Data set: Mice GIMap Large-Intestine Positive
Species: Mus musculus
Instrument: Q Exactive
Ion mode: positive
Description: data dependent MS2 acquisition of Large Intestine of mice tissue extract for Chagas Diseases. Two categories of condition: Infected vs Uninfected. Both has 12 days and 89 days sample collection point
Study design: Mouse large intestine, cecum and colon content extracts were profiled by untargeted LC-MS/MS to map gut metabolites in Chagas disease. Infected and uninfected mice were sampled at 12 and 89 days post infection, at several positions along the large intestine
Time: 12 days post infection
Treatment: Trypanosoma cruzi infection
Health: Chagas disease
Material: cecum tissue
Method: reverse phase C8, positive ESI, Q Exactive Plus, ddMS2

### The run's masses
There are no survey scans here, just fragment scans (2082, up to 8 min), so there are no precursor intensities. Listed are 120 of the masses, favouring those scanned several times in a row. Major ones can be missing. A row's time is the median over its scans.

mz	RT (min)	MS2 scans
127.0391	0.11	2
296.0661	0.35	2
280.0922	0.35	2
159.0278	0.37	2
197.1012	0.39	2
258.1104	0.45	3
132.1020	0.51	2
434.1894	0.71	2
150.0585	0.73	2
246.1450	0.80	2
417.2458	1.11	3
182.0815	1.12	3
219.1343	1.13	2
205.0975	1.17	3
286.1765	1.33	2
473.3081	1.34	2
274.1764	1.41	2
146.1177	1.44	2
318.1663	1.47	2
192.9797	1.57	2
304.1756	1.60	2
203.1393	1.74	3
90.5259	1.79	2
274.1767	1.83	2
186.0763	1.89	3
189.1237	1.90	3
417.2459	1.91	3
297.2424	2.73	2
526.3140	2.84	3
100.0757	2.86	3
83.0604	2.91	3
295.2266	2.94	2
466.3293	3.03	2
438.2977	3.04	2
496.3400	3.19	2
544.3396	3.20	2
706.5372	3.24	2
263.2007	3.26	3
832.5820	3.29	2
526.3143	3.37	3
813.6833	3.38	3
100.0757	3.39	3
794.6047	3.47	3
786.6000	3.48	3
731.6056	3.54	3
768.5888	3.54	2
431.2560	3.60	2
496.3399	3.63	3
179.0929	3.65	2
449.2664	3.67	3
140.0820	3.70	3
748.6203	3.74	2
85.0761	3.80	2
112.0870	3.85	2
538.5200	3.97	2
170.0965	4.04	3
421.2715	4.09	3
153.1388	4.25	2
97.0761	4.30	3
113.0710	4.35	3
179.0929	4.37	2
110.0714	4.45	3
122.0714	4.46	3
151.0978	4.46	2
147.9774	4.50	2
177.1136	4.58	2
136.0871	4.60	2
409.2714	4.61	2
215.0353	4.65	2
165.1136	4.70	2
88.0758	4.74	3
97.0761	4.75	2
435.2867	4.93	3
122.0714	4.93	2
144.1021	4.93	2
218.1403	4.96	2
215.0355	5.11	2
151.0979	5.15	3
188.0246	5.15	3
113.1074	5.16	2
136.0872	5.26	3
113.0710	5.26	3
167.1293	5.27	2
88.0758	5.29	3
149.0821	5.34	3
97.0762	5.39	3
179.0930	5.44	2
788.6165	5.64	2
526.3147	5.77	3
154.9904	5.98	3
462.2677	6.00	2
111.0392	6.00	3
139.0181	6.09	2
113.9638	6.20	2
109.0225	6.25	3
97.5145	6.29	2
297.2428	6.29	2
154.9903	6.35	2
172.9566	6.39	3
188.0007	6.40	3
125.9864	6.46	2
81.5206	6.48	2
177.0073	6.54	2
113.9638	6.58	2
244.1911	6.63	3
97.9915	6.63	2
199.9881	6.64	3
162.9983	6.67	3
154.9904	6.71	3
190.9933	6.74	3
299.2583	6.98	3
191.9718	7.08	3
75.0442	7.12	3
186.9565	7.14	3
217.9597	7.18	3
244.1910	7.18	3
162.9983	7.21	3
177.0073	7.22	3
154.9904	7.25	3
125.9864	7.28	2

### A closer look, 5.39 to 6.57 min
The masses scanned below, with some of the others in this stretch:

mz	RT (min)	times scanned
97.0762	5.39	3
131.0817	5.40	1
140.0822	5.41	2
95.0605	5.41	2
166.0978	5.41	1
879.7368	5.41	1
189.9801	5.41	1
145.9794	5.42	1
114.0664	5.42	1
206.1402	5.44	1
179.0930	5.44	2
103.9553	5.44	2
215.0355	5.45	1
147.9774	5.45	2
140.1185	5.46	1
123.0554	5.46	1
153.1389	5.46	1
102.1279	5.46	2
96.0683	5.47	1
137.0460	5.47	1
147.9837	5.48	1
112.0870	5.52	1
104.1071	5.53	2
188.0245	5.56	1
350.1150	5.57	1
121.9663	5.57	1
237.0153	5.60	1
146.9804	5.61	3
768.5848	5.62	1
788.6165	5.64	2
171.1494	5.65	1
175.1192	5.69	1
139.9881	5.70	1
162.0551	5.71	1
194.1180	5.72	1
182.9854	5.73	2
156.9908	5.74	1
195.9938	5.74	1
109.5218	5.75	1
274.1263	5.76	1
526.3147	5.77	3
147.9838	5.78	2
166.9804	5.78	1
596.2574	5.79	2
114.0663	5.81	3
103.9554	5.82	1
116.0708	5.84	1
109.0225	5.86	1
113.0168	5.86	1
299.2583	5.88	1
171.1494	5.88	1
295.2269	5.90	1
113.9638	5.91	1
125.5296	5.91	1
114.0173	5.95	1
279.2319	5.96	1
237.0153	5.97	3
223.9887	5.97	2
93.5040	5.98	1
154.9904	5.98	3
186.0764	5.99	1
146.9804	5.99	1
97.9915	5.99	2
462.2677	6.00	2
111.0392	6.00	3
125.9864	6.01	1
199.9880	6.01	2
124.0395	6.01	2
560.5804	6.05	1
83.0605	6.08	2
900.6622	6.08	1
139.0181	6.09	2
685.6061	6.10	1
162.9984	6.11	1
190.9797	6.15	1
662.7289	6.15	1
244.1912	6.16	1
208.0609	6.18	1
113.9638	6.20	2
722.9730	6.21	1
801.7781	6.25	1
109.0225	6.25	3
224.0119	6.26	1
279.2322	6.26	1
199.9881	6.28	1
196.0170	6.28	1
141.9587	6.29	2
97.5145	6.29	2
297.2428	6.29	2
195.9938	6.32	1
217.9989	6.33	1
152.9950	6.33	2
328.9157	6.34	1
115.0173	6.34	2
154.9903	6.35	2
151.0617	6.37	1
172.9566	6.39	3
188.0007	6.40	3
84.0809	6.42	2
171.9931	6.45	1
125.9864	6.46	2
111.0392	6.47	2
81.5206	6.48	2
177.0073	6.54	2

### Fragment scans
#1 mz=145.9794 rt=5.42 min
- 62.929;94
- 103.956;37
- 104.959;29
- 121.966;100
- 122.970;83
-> Likely inorganic or metal-containing ion. (p = 0.80)

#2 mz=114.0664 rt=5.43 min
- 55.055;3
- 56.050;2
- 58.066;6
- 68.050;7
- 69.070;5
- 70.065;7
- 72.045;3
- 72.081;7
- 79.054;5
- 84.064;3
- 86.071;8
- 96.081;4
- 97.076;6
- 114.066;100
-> Likely formula C4H7N3O ([M+H]+, ion C4H8N3O+).

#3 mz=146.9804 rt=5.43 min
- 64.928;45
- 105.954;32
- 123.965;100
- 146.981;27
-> Likely inorganic or metal-containing ion. (p = 0.80)

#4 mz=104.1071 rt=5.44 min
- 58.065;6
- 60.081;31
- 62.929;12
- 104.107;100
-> [M]+ of C5H14NO; best candidate, uncertain: Choline, C[N+](C)(C)CCO. (p = 0.66). Likely class: Organonitrogen compounds.
Ranked candidates for C5H14NO [M]+: Choline, C[N+](C)(C)CCO 66%; other 34%
Peak formulas, by exact mass: 104.107 C5H14NO+ precursor; 60.081 C3H10N+ loss of C2H4O; 58.065 C3H8N+ loss of C2H6O

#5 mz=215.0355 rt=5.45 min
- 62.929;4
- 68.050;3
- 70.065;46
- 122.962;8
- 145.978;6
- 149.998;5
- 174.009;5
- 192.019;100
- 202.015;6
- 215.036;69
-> Likely iron adduct ion: FeC6H13N3O2+. (p = 0.89)

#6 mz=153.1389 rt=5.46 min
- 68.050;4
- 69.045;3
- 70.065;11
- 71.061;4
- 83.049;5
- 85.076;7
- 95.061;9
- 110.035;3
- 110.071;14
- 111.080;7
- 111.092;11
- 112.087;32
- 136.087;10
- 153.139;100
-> The ion is C9H17N2+.

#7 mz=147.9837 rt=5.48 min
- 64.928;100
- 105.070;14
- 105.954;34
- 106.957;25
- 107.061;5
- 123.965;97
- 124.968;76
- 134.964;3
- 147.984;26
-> Likely inorganic or metal-containing ion. (p = 0.80)

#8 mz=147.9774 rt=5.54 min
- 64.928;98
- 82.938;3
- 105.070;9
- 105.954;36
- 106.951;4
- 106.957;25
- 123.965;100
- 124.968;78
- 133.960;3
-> Likely inorganic or metal-containing ion. (p = 0.80)

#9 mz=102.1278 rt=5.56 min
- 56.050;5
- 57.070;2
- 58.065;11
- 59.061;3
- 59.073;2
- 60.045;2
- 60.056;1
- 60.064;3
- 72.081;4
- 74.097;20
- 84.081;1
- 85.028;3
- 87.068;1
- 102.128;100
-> [M+H]+ of C6H15N, probably Triethylamine, CCN(CC)CC. (p = 0.75). Likely class: Organonitrogen compounds.
Ranked candidates for C6H15N [M+H]+: Triethylamine, CCN(CC)CC 75%; other 25%
Peak formulas, by exact mass: 102.128 C6H16N+ precursor; 74.097 C4H12N+ loss of C2H4; 72.081 C4H10N+ loss of C2H6; 58.065 C3H8N+ loss of C3H8; 57.070 C4H9+ loss of C2H7N

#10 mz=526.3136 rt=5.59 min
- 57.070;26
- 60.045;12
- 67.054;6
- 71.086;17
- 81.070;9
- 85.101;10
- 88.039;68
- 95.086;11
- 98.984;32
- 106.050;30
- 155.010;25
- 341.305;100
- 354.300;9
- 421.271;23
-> Tentatively the lipid LPS 18:0 (C24H48NO9P, [M+H]+). (p = 0.70).
Peak formulas, by exact mass: 421.271 C21H42O6P+; 354.300 C21H40NO3+; 341.305 C21H41O3+; 155.010 C3H8O5P+; 106.050 C3H8NO3+; 98.984 H4O4P+; 95.086 C7H11+; 88.039 C3H6NO2+; 85.101 C6H13+; 81.070 C6H9+; 71.086 C5H11+; 67.054 C5H7+; 60.045 C2H6NO+; 57.070 C4H9+

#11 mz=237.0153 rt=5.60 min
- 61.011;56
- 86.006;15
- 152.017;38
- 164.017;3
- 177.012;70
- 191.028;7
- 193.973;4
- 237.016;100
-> [M+H]+ of C10H8N2OS2; best candidate, uncertain: 2-(4,5-dihydro-1,3-thiazol-2-yl)-1,3-benzothiazol-6-ol, Oc1ccc2nc(C3=NCCS3)sc2c1. (p = 0.54). Likely class: Benzothiazoles.
Ranked candidates for C10H8N2OS2 [M+H]+: 2-(4,5-dihydro-1,3-thiazol-2-yl)-1,3-benzothiazol-6-ol, Oc1ccc2nc(C3=NCCS3)sc2c1 54%; other 46%
Peak formulas, by exact mass: 237.016 C10H9N2OS2+ precursor; 191.028 C9H7N2OS+ loss of CH2S; 177.012 C8H5N2OS+ loss of C2H4S; 152.017 C7H6NOS+ loss of C3H3NS; 86.006 C3H4NS+; 61.011 C2H5S+

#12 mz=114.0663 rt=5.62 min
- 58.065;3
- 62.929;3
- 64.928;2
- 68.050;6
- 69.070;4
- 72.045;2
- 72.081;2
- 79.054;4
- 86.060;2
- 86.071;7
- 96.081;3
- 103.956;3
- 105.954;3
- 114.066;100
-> Likely formula C4H7N3O ([M+H]+, ion C4H8N3O+).

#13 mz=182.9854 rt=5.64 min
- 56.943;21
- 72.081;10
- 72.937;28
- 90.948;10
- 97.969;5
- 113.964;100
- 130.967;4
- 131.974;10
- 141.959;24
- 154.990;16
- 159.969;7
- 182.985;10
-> Likely inorganic or metal-containing ion. (p = 0.80)

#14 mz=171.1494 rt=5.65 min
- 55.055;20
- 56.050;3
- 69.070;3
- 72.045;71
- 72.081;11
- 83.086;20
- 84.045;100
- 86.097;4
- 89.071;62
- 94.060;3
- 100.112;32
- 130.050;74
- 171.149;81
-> Likely formula C9H18N2O ([M+H]+, ion C9H19N2O+). (p = 0.82).
Peak formulas, by exact mass: 171.149 C9H19N2O+ precursor; 100.112 C6H14N+ loss of C3H5NO; 89.071 C3H9N2O+ loss of C6H10; 84.045 C4H6NO+ loss of C5H13N; 83.086 C6H11+ loss of C3H8N2O; 72.081 C4H10N+ loss of C5H9NO; 72.045 C3H6NO+ loss of C6H13N; 55.055 C4H7+

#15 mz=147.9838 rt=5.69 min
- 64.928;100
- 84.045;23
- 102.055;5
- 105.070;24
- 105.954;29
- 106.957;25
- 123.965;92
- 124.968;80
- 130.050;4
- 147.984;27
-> Likely inorganic or metal-containing ion. (p = 0.80)

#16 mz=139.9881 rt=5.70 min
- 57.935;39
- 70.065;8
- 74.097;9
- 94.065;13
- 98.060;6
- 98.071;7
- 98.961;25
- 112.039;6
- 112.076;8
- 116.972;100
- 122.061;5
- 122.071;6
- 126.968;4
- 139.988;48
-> Likely inorganic or metal-containing ion. A better scan would help confirm this. (p = 0.78)

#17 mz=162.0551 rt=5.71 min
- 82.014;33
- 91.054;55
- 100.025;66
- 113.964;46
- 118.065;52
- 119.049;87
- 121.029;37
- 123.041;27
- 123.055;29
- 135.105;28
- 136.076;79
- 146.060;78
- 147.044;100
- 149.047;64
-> Best ion formula, uncertain: C9H8NO2+.

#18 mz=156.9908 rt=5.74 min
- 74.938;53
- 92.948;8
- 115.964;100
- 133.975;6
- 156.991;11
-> Likely inorganic or metal-containing ion. (p = 0.80)

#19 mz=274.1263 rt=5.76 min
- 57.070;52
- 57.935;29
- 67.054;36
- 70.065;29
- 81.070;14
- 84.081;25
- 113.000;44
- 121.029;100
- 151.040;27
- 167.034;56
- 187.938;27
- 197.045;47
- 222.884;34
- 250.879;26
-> Small ions: 84.081 C5H10N+, 81.070 C6H9+, 70.065 C4H8N+, 67.054 C5H7+, 57.070 C4H9+. Often a marker: 84.081 (lysine or pipecolate immonium), 70.065 (proline immonium); isomers are possible.

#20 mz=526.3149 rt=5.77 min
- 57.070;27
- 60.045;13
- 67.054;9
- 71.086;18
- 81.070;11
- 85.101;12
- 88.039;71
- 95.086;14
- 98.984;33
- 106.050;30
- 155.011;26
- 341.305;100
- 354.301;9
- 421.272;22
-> Tentatively the lipid LPS 18:0 (C24H48NO9P, [M+H]+). (p = 0.70).
Peak formulas, by exact mass: 421.272 C21H42O6P+; 354.301 C21H40NO3+; 341.305 C21H41O3+; 155.011 C3H8O5P+; 106.050 C3H8NO3+; 98.984 H4O4P+; 95.086 C7H11+; 88.039 C3H6NO2+; 85.101 C6H13+; 81.070 C6H9+; 71.086 C5H11+; 67.054 C5H7+; 60.045 C2H6NO+; 57.070 C4H9+

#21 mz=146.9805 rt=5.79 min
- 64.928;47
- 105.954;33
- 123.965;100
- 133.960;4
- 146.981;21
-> Likely inorganic or metal-containing ion. (p = 0.80)

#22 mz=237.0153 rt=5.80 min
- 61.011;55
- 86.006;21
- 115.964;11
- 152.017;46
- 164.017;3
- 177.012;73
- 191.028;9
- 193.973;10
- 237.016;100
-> [M+H]+ of C10H8N2OS2; best candidate, uncertain: 2-(4,5-dihydro-1,3-thiazol-2-yl)-1,3-benzothiazol-6-ol, Oc1ccc2nc(C3=NCCS3)sc2c1. (p = 0.53). Likely class: Benzothiazoles.
Ranked candidates for C10H8N2OS2 [M+H]+: 2-(4,5-dihydro-1,3-thiazol-2-yl)-1,3-benzothiazol-6-ol, Oc1ccc2nc(C3=NCCS3)sc2c1 53%; other 47%
Peak formulas, by exact mass: 237.016 C10H9N2OS2+ precursor; 191.028 C9H7N2OS+ loss of CH2S; 177.012 C8H5N2OS+ loss of C2H4S; 164.017 C8H6NOS+ loss of C2H3NS; 152.017 C7H6NOS+ loss of C3H3NS; 86.006 C3H4NS+; 61.011 C2H5S+

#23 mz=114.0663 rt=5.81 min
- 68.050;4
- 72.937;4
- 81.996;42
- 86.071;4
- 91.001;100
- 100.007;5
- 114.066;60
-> The ion is C4H8N3O+. A better scan would help confirm this. Some main peaks are unassigned, so the spectrum may be mixed.

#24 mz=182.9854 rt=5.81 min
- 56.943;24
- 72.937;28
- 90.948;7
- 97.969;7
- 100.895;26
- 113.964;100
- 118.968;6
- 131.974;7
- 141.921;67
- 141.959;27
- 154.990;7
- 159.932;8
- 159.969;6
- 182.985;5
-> Likely inorganic or metal-containing ion. (p = 0.80)

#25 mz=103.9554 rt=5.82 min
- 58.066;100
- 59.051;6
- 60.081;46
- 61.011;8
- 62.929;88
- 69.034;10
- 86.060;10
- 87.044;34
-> No annotation.

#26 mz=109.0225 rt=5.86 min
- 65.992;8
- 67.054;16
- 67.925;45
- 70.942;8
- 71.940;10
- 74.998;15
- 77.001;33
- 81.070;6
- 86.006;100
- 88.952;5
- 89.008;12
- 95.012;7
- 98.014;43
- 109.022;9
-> No annotation.

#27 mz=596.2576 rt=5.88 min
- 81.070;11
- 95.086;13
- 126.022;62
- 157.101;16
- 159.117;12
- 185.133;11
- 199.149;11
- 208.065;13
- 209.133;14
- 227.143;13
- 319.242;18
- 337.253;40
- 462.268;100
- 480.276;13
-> Best ion formula, uncertain: C26H46NO10S2+. (p = 0.90). Likely class: Steroids and steroid derivatives.
Peak formulas, by exact mass: 337.253 C24H33O+; 319.242 C24H31+; 227.143 C16H19O+; 209.133 C16H17+; 208.065 C7H14NO4S+; 199.149 C15H19+; 185.133 C14H17+; 159.117 C12H15+; 157.101 C12H13+; 126.022 C2H8NO3S+; 95.086 C7H11+; 81.070 C6H9+

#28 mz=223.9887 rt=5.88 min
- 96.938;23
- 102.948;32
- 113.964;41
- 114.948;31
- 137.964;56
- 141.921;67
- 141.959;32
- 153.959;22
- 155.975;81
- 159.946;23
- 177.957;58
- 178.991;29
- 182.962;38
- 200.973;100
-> Likely inorganic or metal-containing ion. (p = 0.80)

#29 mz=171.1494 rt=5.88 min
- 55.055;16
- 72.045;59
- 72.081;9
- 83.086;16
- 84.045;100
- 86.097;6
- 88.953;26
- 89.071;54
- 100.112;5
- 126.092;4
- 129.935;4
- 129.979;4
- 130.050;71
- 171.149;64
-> Likely formula C9H18N2O ([M+H]+, ion C9H19N2O+). (p = 0.79).
Peak formulas, by exact mass: 171.149 C9H19N2O+ precursor; 126.092 C7H12NO+ loss of C2H7N; 100.112 C6H14N+ loss of C3H5NO; 89.071 C3H9N2O+ loss of C6H10; 86.097 C5H12N+ loss of C4H7NO; 84.045 C4H6NO+ loss of C5H13N; 83.086 C6H11+ loss of C3H8N2O; 72.081 C4H10N+ loss of C5H9NO; 72.045 C3H6NO+ loss of C6H13N; 55.055 C4H7+

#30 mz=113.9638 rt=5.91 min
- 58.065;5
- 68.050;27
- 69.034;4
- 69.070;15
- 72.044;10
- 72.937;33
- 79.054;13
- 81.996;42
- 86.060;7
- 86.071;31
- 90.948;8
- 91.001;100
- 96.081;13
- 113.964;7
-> Likely iron adduct ion: FeC2H4NO+. (p = 0.97)

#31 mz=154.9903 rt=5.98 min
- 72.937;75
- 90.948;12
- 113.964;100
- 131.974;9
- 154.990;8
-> Likely inorganic or metal-containing ion. (p = 0.80)

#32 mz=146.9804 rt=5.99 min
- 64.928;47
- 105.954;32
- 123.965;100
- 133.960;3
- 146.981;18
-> Likely inorganic or metal-containing ion. (p = 0.80)

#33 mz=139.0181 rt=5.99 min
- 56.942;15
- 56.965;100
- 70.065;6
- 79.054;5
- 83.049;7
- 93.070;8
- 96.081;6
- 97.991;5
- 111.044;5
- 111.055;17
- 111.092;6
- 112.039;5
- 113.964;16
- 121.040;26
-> Likely calcium adduct ion: CaC4H7N2O+. A better scan would help confirm this. (p = 0.90)

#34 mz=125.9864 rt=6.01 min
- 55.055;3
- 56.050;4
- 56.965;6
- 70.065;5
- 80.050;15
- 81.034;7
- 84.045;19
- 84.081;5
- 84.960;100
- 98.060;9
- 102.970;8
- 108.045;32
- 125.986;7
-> Likely calcium adduct ion: CaC3H4NO2+. (p = 0.65)

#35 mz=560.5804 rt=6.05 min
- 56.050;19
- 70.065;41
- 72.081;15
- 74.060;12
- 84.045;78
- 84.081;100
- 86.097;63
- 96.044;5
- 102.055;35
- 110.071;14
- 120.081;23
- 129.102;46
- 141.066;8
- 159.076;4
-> Small ions: 141.066 C6H9N2O2+, 129.102 C6H13N2O+, 120.081 C8H10N+, 110.071 C5H8N3+, 102.055 C4H8NO2+, 86.097 C5H12N+, 84.081 C5H10N+, 84.045 C4H6NO+, 74.060 C3H8NO+, 72.081 C4H10N+, 70.065 C4H8N+, 56.050 C3H6N+. Often a marker: 120.081 (phenylalanine immonium), 86.097 (leucine or isoleucine immonium), 84.081 (lysine or pipecolate immonium); isomers are possible.

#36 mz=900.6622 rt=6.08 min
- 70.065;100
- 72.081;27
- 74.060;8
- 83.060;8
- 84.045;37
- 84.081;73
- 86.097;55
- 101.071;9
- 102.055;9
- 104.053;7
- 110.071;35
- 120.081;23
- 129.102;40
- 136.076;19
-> Small ions: 136.076 C8H10NO+, 129.102 C6H13N2O+, 120.081 C8H10N+, 110.071 C5H8N3+, 102.055 C4H8NO2+, 101.071 C4H9N2O+, 86.097 C5H12N+, 84.081 C5H10N+, 84.045 C4H6NO+, 83.060 C4H7N2+, 74.060 C3H8NO+, 72.081 C4H10N+, 70.065 C4H8N+. Often a marker: 136.076 (tyrosine immonium), 120.081 (phenylalanine immonium), 110.071 (histidine immonium); isomers are possible.

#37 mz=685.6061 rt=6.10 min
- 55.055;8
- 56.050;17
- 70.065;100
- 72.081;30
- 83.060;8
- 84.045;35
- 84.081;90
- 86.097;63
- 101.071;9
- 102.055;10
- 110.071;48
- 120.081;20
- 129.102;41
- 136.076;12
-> Small ions: 136.076 C8H10NO+, 129.102 C6H13N2O+, 120.081 C8H10N+, 110.071 C5H8N3+, 102.055 C4H8NO2+, 101.071 C4H9N2O+, 86.097 C5H12N+, 84.081 C5H10N+, 84.045 C4H6NO+, 83.060 C4H7N2+, 72.081 C4H10N+, 70.065 C4H8N+, 56.050 C3H6N+, 55.055 C4H7+. Often a marker: 120.081 (phenylalanine immonium), 110.071 (histidine immonium), 86.097 (leucine or isoleucine immonium); isomers are possible.

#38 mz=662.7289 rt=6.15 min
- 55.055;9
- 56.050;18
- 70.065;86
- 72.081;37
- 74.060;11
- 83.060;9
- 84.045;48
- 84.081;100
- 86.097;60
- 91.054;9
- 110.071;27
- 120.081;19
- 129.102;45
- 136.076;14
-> Formula candidates: C44H92N3+, score 0.10. Small ions: 136.076 C8H10NO+, 129.102 C6H13N2O+, 120.081 C8H10N+, 110.071 C5H8N3+, 91.054 C7H7+, 86.097 C5H12N+, 84.081 C5H10N+, 84.045 C4H6NO+, 83.060 C4H7N2+, 74.060 C3H8NO+, 72.081 C4H10N+, 70.065 C4H8N+, 56.050 C3H6N+, 55.055 C4H7+. Often a marker: 120.081 (phenylalanine immonium), 110.071 (histidine immonium), 86.097 (leucine or isoleucine immonium); isomers are possible.

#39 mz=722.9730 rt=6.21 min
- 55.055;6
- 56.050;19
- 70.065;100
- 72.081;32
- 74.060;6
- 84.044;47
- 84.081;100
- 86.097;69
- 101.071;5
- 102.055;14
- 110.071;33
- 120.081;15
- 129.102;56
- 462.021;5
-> Small ions: 129.102 C6H13N2O+, 120.081 C8H10N+, 110.071 C5H8N3+, 102.055 C4H8NO2+, 101.071 C4H9N2O+, 86.097 C5H12N+, 84.081 C5H10N+, 84.044 C4H6NO+, 74.060 C3H8NO+, 72.081 C4H10N+, 70.065 C4H8N+, 56.050 C3H6N+, 55.055 C4H7+. Often a marker: 110.071 (histidine immonium), 86.097 (leucine or isoleucine immonium), 84.081 (lysine or pipecolate immonium); isomers are possible.

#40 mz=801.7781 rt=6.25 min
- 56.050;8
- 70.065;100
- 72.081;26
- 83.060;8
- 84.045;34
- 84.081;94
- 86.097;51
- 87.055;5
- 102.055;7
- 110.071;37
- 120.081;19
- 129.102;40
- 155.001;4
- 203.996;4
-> Small ions: 129.102 C6H13N2O+, 120.081 C8H10N+, 110.071 C5H8N3+, 102.055 C4H8NO2+, 86.097 C5H12N+, 84.081 C5H10N+, 84.045 C4H6NO+, 83.060 C4H7N2+, 72.081 C4H10N+, 70.065 C4H8N+, 56.050 C3H6N+. Often a marker: 120.081 (phenylalanine immonium), 110.071 (histidine immonium), 86.097 (leucine or isoleucine immonium); isomers are possible.

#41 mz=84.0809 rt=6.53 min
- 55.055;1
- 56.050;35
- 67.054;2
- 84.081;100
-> The ion is C5H10N+. A better scan would help confirm this. (p = 0.98).
Peak formulas, by exact mass: 84.081 C5H10N+ precursor; 67.054 C5H7+ loss of NH3; 56.050 C3H6N+ loss of C2H4; 55.055 C4H7+ loss of CH3N

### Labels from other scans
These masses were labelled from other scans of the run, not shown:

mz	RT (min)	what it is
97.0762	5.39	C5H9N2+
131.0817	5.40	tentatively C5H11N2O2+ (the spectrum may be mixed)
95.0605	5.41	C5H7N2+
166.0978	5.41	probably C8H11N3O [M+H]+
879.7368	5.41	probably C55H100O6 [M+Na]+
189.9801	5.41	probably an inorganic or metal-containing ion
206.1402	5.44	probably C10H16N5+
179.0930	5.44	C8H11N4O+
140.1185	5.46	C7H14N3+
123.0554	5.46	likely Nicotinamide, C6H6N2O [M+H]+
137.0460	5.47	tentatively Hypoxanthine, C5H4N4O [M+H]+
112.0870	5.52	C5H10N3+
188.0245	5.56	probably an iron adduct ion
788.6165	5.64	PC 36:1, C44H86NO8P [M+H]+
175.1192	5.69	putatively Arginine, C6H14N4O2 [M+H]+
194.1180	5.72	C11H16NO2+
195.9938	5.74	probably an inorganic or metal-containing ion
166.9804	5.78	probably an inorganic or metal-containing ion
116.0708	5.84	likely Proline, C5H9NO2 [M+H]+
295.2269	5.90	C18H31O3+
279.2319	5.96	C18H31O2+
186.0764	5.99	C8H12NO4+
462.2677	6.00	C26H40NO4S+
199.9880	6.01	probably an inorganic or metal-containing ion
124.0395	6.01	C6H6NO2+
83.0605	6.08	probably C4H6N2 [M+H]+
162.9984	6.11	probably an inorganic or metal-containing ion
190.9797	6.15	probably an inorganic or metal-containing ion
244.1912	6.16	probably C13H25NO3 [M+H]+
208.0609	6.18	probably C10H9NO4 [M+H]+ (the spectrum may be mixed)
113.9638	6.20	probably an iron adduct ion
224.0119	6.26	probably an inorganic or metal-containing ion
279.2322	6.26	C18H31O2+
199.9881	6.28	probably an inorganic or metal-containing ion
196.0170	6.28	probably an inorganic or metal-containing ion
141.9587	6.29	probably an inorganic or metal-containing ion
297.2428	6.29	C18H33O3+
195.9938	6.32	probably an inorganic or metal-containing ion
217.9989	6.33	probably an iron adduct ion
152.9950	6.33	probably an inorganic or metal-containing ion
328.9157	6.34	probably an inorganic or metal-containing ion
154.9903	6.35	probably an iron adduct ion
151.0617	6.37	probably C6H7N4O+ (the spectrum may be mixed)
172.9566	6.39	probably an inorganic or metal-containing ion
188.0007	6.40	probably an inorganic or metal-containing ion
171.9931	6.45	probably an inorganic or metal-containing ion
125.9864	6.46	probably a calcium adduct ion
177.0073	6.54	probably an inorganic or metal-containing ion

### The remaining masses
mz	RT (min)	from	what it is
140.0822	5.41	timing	probably [M+NH4]+ of the molecule that gives 123.0554 (likely Nicotinamide)
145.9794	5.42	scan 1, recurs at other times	probably an inorganic or metal-containing ion (perhaps background, or a peak's tail)
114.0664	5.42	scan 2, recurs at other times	probably C4H7N3O [M+H]+ (perhaps background, or a peak's tail)
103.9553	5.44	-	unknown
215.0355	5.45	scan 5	probably an iron adduct ion
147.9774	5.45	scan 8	probably an inorganic or metal-containing ion
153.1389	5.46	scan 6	probably C9H17N2+
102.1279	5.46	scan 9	likely Triethylamine, C6H15N [M+H]+, usually a lab contaminant
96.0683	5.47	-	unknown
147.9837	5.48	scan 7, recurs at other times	probably an inorganic or metal-containing ion (perhaps background, or a peak's tail)
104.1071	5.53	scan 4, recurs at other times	tentatively Choline, C5H14NO [M]+ (perhaps background, or a peak's tail)
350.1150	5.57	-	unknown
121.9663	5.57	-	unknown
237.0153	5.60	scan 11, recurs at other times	tentatively 2-(4,5-dihydro-1,3-thiazol-2-yl)-1,3-benzothiazol-6-ol, C10H8N2OS2 [M+H]+ (perhaps background, or a peak's tail)
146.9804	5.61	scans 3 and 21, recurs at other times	probably an inorganic or metal-containing ion (perhaps background, or a peak's tail)
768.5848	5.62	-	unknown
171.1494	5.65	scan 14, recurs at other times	probably C9H18N2O [M+H]+ (perhaps background, or a peak's tail)
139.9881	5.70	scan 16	probably an inorganic or metal-containing ion
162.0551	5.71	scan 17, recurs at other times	tentatively C9H8NO2+ (perhaps background, or a peak's tail)
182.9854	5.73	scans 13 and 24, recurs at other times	probably an inorganic or metal-containing ion (perhaps background, or a peak's tail)
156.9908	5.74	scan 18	probably an inorganic or metal-containing ion
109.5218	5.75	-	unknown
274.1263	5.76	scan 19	unknown
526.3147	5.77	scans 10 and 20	tentatively LPS 18:0, C24H48NO9P [M+H]+
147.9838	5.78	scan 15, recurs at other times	probably an inorganic or metal-containing ion (perhaps background, or a peak's tail)
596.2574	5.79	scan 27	tentatively C26H46NO10S2+
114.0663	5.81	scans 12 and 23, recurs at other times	probably C4H7N3O [M+H]+ (perhaps background, or a peak's tail)
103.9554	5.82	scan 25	unknown
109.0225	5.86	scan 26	unknown
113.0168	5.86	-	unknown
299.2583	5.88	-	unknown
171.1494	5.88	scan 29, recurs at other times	probably C9H18N2O [M+H]+ (perhaps background, or a peak's tail)
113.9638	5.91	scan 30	probably an iron adduct ion
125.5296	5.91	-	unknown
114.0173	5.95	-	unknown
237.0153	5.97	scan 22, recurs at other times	tentatively 2-(4,5-dihydro-1,3-thiazol-2-yl)-1,3-benzothiazol-6-ol, C10H8N2OS2 [M+H]+ (perhaps background, or a peak's tail)
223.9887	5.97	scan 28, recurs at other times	probably an inorganic or metal-containing ion (perhaps background, or a peak's tail)
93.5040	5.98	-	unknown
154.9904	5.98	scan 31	probably an inorganic or metal-containing ion
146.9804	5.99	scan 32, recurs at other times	probably an inorganic or metal-containing ion (perhaps background, or a peak's tail)
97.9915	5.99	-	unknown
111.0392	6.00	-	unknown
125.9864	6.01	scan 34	probably a calcium adduct ion
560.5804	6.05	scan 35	unknown
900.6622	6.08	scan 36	unknown
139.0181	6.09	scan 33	probably a calcium adduct ion
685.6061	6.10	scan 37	unknown
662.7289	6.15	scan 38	unknown
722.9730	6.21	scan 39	unknown
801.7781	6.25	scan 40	unknown
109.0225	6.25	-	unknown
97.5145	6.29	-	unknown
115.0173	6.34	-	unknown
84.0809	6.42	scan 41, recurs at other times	probably C5H10N+ (perhaps background, or a peak's tail)
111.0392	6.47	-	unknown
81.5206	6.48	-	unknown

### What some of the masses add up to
- At 5.46 min, 2 masses probably come from one molecule, likely Nicotinamide (C6H6N2O): 123.0554 [M+H]+ and 140.0822 [M+NH4]+.